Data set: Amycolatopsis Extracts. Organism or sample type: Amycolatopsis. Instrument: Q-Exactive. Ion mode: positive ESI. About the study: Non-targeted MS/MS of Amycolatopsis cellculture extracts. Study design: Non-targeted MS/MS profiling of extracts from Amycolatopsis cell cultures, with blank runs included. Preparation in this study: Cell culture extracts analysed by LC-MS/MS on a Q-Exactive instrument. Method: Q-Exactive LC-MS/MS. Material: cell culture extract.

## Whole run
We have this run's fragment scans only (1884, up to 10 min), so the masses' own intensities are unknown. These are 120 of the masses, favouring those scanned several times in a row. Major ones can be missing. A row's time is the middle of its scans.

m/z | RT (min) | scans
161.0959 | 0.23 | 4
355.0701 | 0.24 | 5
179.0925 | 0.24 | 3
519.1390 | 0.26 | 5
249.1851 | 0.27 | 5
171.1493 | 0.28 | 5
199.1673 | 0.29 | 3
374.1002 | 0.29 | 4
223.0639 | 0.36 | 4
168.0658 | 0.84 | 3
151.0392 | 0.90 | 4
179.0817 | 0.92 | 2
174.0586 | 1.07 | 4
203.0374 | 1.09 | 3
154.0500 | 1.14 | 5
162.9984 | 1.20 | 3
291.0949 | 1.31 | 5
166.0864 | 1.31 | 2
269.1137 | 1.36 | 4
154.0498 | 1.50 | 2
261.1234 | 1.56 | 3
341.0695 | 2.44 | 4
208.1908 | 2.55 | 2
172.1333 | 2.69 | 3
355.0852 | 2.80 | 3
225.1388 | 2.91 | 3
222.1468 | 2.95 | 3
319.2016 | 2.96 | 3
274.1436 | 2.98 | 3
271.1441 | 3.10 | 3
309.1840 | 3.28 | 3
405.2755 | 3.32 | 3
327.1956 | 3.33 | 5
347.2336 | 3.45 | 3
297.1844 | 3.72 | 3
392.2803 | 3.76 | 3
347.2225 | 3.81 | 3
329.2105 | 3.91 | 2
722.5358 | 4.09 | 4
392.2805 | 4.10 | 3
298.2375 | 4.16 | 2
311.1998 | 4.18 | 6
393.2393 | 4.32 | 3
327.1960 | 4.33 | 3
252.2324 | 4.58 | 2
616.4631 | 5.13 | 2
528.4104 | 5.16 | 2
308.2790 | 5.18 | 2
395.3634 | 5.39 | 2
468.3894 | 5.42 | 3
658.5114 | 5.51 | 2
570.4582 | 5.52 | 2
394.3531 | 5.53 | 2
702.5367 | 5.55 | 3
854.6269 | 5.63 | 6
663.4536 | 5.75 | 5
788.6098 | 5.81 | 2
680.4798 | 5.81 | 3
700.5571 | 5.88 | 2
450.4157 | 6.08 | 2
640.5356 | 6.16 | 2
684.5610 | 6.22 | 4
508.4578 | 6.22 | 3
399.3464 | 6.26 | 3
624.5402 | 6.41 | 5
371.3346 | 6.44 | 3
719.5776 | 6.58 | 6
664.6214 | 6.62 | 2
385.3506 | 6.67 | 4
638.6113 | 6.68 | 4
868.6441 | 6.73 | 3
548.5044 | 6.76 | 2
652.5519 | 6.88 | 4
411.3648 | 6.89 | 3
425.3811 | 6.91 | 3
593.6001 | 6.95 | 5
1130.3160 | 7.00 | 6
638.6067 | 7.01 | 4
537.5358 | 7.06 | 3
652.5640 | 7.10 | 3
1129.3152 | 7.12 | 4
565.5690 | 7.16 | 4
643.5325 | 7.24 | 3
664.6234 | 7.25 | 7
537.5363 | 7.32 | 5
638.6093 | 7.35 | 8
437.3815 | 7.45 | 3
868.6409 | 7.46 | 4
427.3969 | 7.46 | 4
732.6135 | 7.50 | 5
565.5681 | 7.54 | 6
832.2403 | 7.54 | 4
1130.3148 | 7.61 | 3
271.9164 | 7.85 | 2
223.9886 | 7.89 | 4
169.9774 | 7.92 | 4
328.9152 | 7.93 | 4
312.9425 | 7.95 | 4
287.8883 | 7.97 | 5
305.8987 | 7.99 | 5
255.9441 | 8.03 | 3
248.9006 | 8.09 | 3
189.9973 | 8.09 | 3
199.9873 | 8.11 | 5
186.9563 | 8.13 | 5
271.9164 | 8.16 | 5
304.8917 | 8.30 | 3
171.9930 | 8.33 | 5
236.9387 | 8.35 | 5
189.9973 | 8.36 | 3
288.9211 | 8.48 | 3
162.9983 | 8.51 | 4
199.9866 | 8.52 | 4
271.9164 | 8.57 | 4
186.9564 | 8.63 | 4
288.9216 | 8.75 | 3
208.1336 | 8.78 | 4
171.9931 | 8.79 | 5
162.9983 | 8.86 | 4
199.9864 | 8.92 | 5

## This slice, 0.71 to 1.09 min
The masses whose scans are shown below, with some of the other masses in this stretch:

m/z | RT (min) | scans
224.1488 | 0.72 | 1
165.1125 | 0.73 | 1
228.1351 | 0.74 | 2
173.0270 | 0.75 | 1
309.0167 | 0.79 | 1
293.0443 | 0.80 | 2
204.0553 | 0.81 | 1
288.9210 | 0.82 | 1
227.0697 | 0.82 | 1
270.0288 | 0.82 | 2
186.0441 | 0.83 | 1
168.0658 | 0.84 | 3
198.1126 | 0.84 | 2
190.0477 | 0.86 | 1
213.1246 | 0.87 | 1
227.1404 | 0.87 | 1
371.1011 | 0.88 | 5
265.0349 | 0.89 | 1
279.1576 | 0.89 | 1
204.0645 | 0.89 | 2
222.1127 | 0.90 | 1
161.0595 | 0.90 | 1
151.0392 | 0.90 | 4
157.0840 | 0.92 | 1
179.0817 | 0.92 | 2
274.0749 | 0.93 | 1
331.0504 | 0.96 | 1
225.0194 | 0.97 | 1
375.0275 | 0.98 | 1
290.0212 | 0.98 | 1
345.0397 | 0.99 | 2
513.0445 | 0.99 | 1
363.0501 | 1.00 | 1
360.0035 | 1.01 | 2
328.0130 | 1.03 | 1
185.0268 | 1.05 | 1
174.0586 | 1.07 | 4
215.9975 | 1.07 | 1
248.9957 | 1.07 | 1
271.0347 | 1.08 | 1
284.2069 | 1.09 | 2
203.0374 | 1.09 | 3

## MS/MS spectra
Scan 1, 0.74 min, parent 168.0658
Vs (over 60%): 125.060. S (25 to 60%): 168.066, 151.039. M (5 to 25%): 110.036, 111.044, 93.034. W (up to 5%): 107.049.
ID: Ion formula C8H10NO3+; adduct and structure open. Likely class: Phenols.
Peak assignments:
93.034 = C6H5O+ (C2H5NO2 lost)
110.036 = C6H6O2+•
111.044 = C6H7O2+ (C2H3NO lost)
125.060 = C7H9O2+ (HNCO lost)
151.039 = C8H7O3+ (NH3 lost)
168.066 = precursor

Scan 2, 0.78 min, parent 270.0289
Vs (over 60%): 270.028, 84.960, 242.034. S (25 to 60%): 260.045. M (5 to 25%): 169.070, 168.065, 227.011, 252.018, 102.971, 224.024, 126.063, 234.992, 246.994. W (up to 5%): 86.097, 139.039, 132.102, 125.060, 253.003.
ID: Reads as calcium adduct ion (CaC9H12NO6+).

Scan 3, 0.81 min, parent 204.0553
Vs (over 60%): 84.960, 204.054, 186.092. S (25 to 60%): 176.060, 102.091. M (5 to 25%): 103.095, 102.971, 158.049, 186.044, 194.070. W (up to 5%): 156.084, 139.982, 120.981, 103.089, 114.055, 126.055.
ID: Losses from the precursor: CO to 176.060, CH2O2 to 158.049. No formula scored well. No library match.

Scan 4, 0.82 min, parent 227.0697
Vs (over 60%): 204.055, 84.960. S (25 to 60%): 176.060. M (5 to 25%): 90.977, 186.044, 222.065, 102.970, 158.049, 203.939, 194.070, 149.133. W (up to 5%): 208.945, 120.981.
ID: Reads as calcium adduct ion (CaC8H15N2O3+).

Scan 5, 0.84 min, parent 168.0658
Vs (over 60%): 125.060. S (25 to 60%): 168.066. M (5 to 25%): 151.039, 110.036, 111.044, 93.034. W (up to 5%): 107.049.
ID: Ion formula C8H10NO3+; adduct and structure open. Likely class: Phenols.
Peak assignments:
93.034 = C6H5O+ (C2H5NO2 lost)
110.036 = C6H6O2+•
111.044 = C6H7O2+ (C2H3NO lost)
125.060 = C7H9O2+ (HNCO lost)
151.039 = C8H7O3+ (NH3 lost)
168.066 = precursor

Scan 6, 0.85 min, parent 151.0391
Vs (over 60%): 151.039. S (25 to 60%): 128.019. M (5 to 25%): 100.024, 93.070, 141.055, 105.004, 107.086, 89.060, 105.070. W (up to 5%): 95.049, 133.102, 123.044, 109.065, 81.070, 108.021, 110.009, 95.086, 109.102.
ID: Tentative composition C8H7O3+. This scan alone may not settle the call.

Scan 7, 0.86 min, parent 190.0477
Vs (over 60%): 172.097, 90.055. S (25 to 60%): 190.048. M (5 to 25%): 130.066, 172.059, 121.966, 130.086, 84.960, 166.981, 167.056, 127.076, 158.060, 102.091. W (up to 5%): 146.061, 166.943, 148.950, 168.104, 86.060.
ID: Ion formula C8H9NNaO3+; adduct and structure open. Another ion of the same compound would help confirm this. Much of the strong signal is not assigned to this ion.

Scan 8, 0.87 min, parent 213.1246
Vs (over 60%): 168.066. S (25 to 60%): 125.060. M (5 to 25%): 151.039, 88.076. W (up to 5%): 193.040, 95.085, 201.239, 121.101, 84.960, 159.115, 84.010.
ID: Losses from the precursor: C2H7N to 168.066. Low-mass fragments fit 88.076 C4H10NO+. No formula scored well. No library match.

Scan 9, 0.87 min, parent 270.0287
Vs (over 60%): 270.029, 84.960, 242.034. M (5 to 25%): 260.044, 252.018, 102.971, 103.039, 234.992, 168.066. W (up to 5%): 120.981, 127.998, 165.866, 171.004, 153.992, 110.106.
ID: Reads as calcium adduct ion (CaC9H12NO6+).

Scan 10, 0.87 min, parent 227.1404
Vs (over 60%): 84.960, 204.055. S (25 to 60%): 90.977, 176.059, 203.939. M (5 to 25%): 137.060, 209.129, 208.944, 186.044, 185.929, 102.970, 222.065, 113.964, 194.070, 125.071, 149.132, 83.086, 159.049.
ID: Tentative composition C11H19N2O3+. This scan alone may not settle the call. Much of the strong signal is not assigned to this ion.

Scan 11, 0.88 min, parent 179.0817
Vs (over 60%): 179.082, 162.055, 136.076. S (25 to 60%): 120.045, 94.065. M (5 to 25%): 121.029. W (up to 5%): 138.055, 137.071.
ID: Ion formula C9H11N2O2+; adduct and structure open. Likely class: Benzene and substituted derivatives.
Peak assignments:
94.065 = C6H8N+ (C3H3NO2 lost)
120.045 = C7H6NO+ (C2H5NO lost)
121.029 = C7H5O2+ (C2H6N2 lost)
136.076 = C8H10NO+ (HNCO lost)
138.055 = C7H8NO2+ (C2H3N lost)
162.055 = C9H8NO2+ (NH3 lost)
179.082 = precursor

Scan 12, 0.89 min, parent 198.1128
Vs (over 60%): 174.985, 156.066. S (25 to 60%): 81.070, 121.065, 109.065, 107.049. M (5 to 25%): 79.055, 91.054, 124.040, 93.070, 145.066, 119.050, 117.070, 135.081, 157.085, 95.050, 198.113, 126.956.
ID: Tentative composition C10H16NO3+.
Peak assignments:
79.055 = C6H7+
81.070 = C6H9+
91.054 = C7H7+
93.070 = C7H9+
95.050 = C6H7O+
107.049 = C7H7O+ (C3H9NO2 lost)
109.065 = C7H9O+ (C3H7NO2 lost)
117.070 = C9H9+
119.050 = C8H7O+
121.065 = C8H9O+ (C2H7NO2 lost)
124.040 = C6H6NO2+ (C4H10O lost)
135.081 = C9H11O+ (CH5NO2 lost)
145.066 = C10H9O+ (2 H2O + NH3 lost)
156.066 = C7H10NO3+ (C3H6 lost)
198.113 = precursor

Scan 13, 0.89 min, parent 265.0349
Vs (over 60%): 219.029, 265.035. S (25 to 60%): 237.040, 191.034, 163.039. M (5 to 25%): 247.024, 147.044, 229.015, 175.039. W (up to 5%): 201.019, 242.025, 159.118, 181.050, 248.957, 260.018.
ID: Likely formula C12H8O7 ([M+H]+, ion C12H9O7+).
Peak assignments:
147.044 = C9H7O2+
163.039 = C9H7O3+
175.039 = C10H7O3+ (C2H2O4 lost)
191.034 = C10H7O4+ (C2H2O3 lost)
219.029 = C11H7O5+ (CH2O2 lost)
237.040 = C11H9O6+ (CO lost)
247.024 = C12H7O6+ (H2O lost)
265.035 = precursor
Possible structures for C12H8O7 [M+H]+ (probability):
0.07 O=C1CC(O)c2c1oc(=O)c1cc(O)c(O)c(O)c21
0.06 Purpurogallin-4-carboxylic acid, O=C(O)c1cc(O)c(=O)c2c(O)c(O)c(O)cc2c1
0.06 (2,3,4,5-tetrahydroxy-6-oxobenzo[7]annulen-8-yl) formate, O=COc1cc(=O)c(O)c2c(O)c(O)c(O)cc2c1
0.81 not listed

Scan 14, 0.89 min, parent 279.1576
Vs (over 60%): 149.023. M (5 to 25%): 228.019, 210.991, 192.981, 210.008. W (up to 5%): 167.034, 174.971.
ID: Tentative formulas, best first: C16H23O4+ 0.09. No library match.

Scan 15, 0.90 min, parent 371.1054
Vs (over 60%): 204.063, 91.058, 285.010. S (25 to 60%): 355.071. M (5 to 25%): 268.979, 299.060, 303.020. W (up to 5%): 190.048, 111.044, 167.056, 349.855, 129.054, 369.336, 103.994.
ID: Likely siloxane background ion.

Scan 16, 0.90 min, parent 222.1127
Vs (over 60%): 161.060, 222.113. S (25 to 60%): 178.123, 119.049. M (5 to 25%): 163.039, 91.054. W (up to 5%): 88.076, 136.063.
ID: Tentatively 2-aminoethyl (E)-3-(4-methoxyphenyl)prop-2-enoate, COc1ccc(C=CC(=O)OCCN)cc1 (C12H15NO3, [M+H]+).
Peak assignments:
91.054 = C7H7+
119.049 = C8H7O+
161.060 = C10H9O2+ (C2H7NO lost)
163.039 = C9H7O3+ (C3H9N lost)
178.123 = C11H16NO+ (CO2 lost)
222.113 = precursor
Possible structures for C12H15NO3 [M+H]+ (probability):
0.52 2-aminoethyl (E)-3-(4-methoxyphenyl)prop-2-enoate, COc1ccc(C=CC(=O)OCCN)cc1
0.09 N-(2-hydroxyethyl)-3-(4-methoxyphenyl)prop-2-enamide, COc1ccc(C=CC(=O)NCCO)cc1
0.39 not listed

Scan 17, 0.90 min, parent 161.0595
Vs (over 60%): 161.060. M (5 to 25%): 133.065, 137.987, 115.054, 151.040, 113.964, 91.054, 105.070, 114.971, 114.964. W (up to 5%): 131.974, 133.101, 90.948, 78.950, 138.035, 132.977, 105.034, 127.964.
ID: Likely formula C10H8O2 ([M+H]+, ion C10H9O2+).

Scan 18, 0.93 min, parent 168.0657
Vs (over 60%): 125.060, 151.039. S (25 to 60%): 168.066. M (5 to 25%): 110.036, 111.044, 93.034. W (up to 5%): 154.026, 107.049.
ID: Ion formula C8H10NO3+; adduct and structure open. Likely class: Phenols.
Peak assignments:
93.034 = C6H5O+ (C2H5NO2 lost)
110.036 = C6H6O2+•
111.044 = C6H7O2+ (C2H3NO lost)
125.060 = C7H9O2+ (HNCO lost)
151.039 = C8H7O3+ (NH3 lost)
168.066 = precursor

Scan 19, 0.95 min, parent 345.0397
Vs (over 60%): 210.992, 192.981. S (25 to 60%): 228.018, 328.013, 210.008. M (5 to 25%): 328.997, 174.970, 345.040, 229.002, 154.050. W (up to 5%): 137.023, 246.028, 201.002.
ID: Losses from the precursor: NH3 to 328.013. Tentative formulas, best first: C12H13N2O8S+ 0.54. If C12H13N2O8S+: fragments: 328.013 C12H10NO8S+, 229.002 C5H9O8S+, 210.992 C5H7O7S+, 210.008 C5H8NO6S+, 192.981 C5H5O6S+, 174.970 C5H3O5S+, 154.050 C7H8NO3+, 137.023 C7H5O3+. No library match.

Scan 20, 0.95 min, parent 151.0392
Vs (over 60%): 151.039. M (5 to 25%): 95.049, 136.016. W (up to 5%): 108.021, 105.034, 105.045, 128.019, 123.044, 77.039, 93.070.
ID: Ion formula C8H7O3+; adduct and structure open.
Peak assignments:
77.039 = C6H5+ (C2H2O3 lost)
95.049 = C6H7O+ (C2O2 lost)
105.034 = C7H5O+ (CH2O2 lost)
108.021 = C6H4O2+•
123.044 = C7H7O2+ (CO lost)
136.016 = C7H4O3+•
151.039 = precursor

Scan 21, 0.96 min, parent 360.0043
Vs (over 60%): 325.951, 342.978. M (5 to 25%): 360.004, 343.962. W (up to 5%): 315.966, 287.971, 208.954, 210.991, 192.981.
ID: Likely inorganic or metal-containing ion.

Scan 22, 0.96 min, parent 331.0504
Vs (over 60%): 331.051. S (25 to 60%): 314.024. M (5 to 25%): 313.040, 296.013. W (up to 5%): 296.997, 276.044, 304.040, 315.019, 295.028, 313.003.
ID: Losses from the precursor: NH3 to 314.024, H2O to 313.040, H2O + NH3 to 296.013. Tentative formulas, best first: C14H11N4O4S+ 0.60; C8H12N4NaO9+ 0.38. If right, neutral C14H10N4O4S, [M+H]+. If C14H11N4O4S+: fragment formulas: 315.019 C13H7N4O4S+, 314.024 C14H8N3O4S+, 313.040 C14H9N4O3S+, 304.040 C13H10N3O4S+, 276.044 C12H10N3O3S+. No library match.

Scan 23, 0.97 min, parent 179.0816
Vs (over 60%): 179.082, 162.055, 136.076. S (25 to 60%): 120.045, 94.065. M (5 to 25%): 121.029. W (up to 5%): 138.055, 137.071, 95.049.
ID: Ion formula C9H11N2O2+; adduct and structure open. Likely class: Benzene and substituted derivatives.
Peak assignments:
94.065 = C6H8N+ (C3H3NO2 lost)
120.045 = C7H6NO+ (C2H5NO lost)
121.029 = C7H5O2+ (C2H6N2 lost)
136.076 = C8H10NO+ (HNCO lost)
162.055 = C9H8NO2+ (NH3 lost)
179.082 = precursor

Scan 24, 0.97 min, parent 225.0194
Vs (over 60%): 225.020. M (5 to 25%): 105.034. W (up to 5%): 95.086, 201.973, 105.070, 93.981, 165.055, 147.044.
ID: Ion formula C8H10NaO4S+; adduct and structure open. Another ion of the same compound would help confirm this.

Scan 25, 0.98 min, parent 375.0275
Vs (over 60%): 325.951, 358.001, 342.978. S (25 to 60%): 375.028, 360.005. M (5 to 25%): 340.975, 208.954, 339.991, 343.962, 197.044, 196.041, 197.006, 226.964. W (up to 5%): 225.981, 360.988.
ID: Losses from the precursor: NH3 to 358.001, H2O + NH3 to 339.991. Tentative formulas, best first: C10H12N2NaO12+ 0.16; C11H16N2NaO7S2+ 0.14. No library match.

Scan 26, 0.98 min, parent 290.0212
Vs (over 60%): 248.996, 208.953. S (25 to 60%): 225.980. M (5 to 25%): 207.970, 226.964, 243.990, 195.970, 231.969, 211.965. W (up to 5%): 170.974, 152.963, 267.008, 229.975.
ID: Likely inorganic or metal-containing ion.

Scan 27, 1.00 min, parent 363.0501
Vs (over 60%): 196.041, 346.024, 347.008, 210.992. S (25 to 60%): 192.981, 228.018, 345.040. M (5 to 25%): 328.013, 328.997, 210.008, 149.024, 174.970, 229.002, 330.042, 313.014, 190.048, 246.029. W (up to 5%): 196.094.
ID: Losses from the precursor: NH3 to 346.024, H2O to 345.040, H2O + NH3 to 328.013. No formula scored well. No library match.

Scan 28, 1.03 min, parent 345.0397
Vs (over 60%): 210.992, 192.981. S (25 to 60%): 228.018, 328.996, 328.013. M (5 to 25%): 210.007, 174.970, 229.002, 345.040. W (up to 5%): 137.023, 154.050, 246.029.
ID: Losses from the precursor: NH3 to 328.013. Tentative formulas, best first: C12H13N2O8S+ 0.48; C14H15Cl2N2O4+ 0.09. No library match.

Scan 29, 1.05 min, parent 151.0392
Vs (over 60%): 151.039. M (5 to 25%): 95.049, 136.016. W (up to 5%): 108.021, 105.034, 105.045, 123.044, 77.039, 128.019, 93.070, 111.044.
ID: Ion formula C8H7O3+; adduct and structure open.
Peak assignments:
77.039 = C6H5+ (C2H2O3 lost)
95.049 = C6H7O+ (C2O2 lost)
105.034 = C7H5O+ (CH2O2 lost)
108.021 = C6H4O2+•
123.044 = C7H7O2+ (CO lost)
136.016 = C7H4O3+•
151.039 = precursor

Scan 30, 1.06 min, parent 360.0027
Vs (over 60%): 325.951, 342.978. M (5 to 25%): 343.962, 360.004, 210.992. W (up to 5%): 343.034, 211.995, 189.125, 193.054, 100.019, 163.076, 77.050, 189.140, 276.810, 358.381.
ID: Likely inorganic or metal-containing ion.

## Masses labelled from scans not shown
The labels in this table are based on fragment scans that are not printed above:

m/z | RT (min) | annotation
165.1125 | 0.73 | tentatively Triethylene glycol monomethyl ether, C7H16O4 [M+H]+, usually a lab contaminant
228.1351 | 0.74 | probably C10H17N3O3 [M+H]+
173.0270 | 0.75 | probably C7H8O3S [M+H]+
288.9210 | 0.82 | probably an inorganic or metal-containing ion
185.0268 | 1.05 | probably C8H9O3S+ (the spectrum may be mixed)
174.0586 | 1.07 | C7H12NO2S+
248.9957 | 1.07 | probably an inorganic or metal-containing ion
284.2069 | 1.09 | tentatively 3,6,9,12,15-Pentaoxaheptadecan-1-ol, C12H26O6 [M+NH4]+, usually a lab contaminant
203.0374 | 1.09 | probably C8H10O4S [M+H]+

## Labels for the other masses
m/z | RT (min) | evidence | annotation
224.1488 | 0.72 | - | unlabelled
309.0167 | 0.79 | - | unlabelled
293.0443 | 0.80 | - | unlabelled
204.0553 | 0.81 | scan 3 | unlabelled
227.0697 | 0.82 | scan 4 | probably a calcium adduct ion
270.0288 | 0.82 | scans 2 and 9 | probably a calcium adduct ion
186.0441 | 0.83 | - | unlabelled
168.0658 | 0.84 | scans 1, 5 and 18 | C8H10NO3+
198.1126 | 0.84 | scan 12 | tentatively C10H16NO3+
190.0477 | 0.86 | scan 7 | probably C8H9NNaO3+ (the spectrum may be mixed)
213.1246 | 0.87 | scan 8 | unlabelled
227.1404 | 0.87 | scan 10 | tentatively C11H19N2O3+ (the spectrum may be mixed)
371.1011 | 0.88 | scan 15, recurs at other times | probably a siloxane background ion (perhaps background, or a peak's tail)
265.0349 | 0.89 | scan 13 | probably C12H8O7 [M+H]+
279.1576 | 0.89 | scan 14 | unlabelled
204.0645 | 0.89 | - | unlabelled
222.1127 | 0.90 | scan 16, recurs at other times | tentatively 2-aminoethyl (E)-3-(4-methoxyphenyl)prop-2-enoate, C12H15NO3 [M+H]+ (perhaps background, or a peak's tail)
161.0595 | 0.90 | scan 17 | probably C10H8O2 [M+H]+
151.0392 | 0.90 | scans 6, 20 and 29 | tentatively C8H7O3+
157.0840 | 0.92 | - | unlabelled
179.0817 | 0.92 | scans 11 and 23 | C9H11N2O2+
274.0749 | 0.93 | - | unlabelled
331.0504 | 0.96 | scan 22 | unlabelled
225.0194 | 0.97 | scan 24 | probably C8H10NaO4S+
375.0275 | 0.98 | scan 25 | unlabelled
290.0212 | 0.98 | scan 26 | probably an inorganic or metal-containing ion
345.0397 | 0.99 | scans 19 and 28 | unlabelled
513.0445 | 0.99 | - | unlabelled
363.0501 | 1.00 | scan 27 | unlabelled
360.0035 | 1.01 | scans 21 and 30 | probably an inorganic or metal-containing ion
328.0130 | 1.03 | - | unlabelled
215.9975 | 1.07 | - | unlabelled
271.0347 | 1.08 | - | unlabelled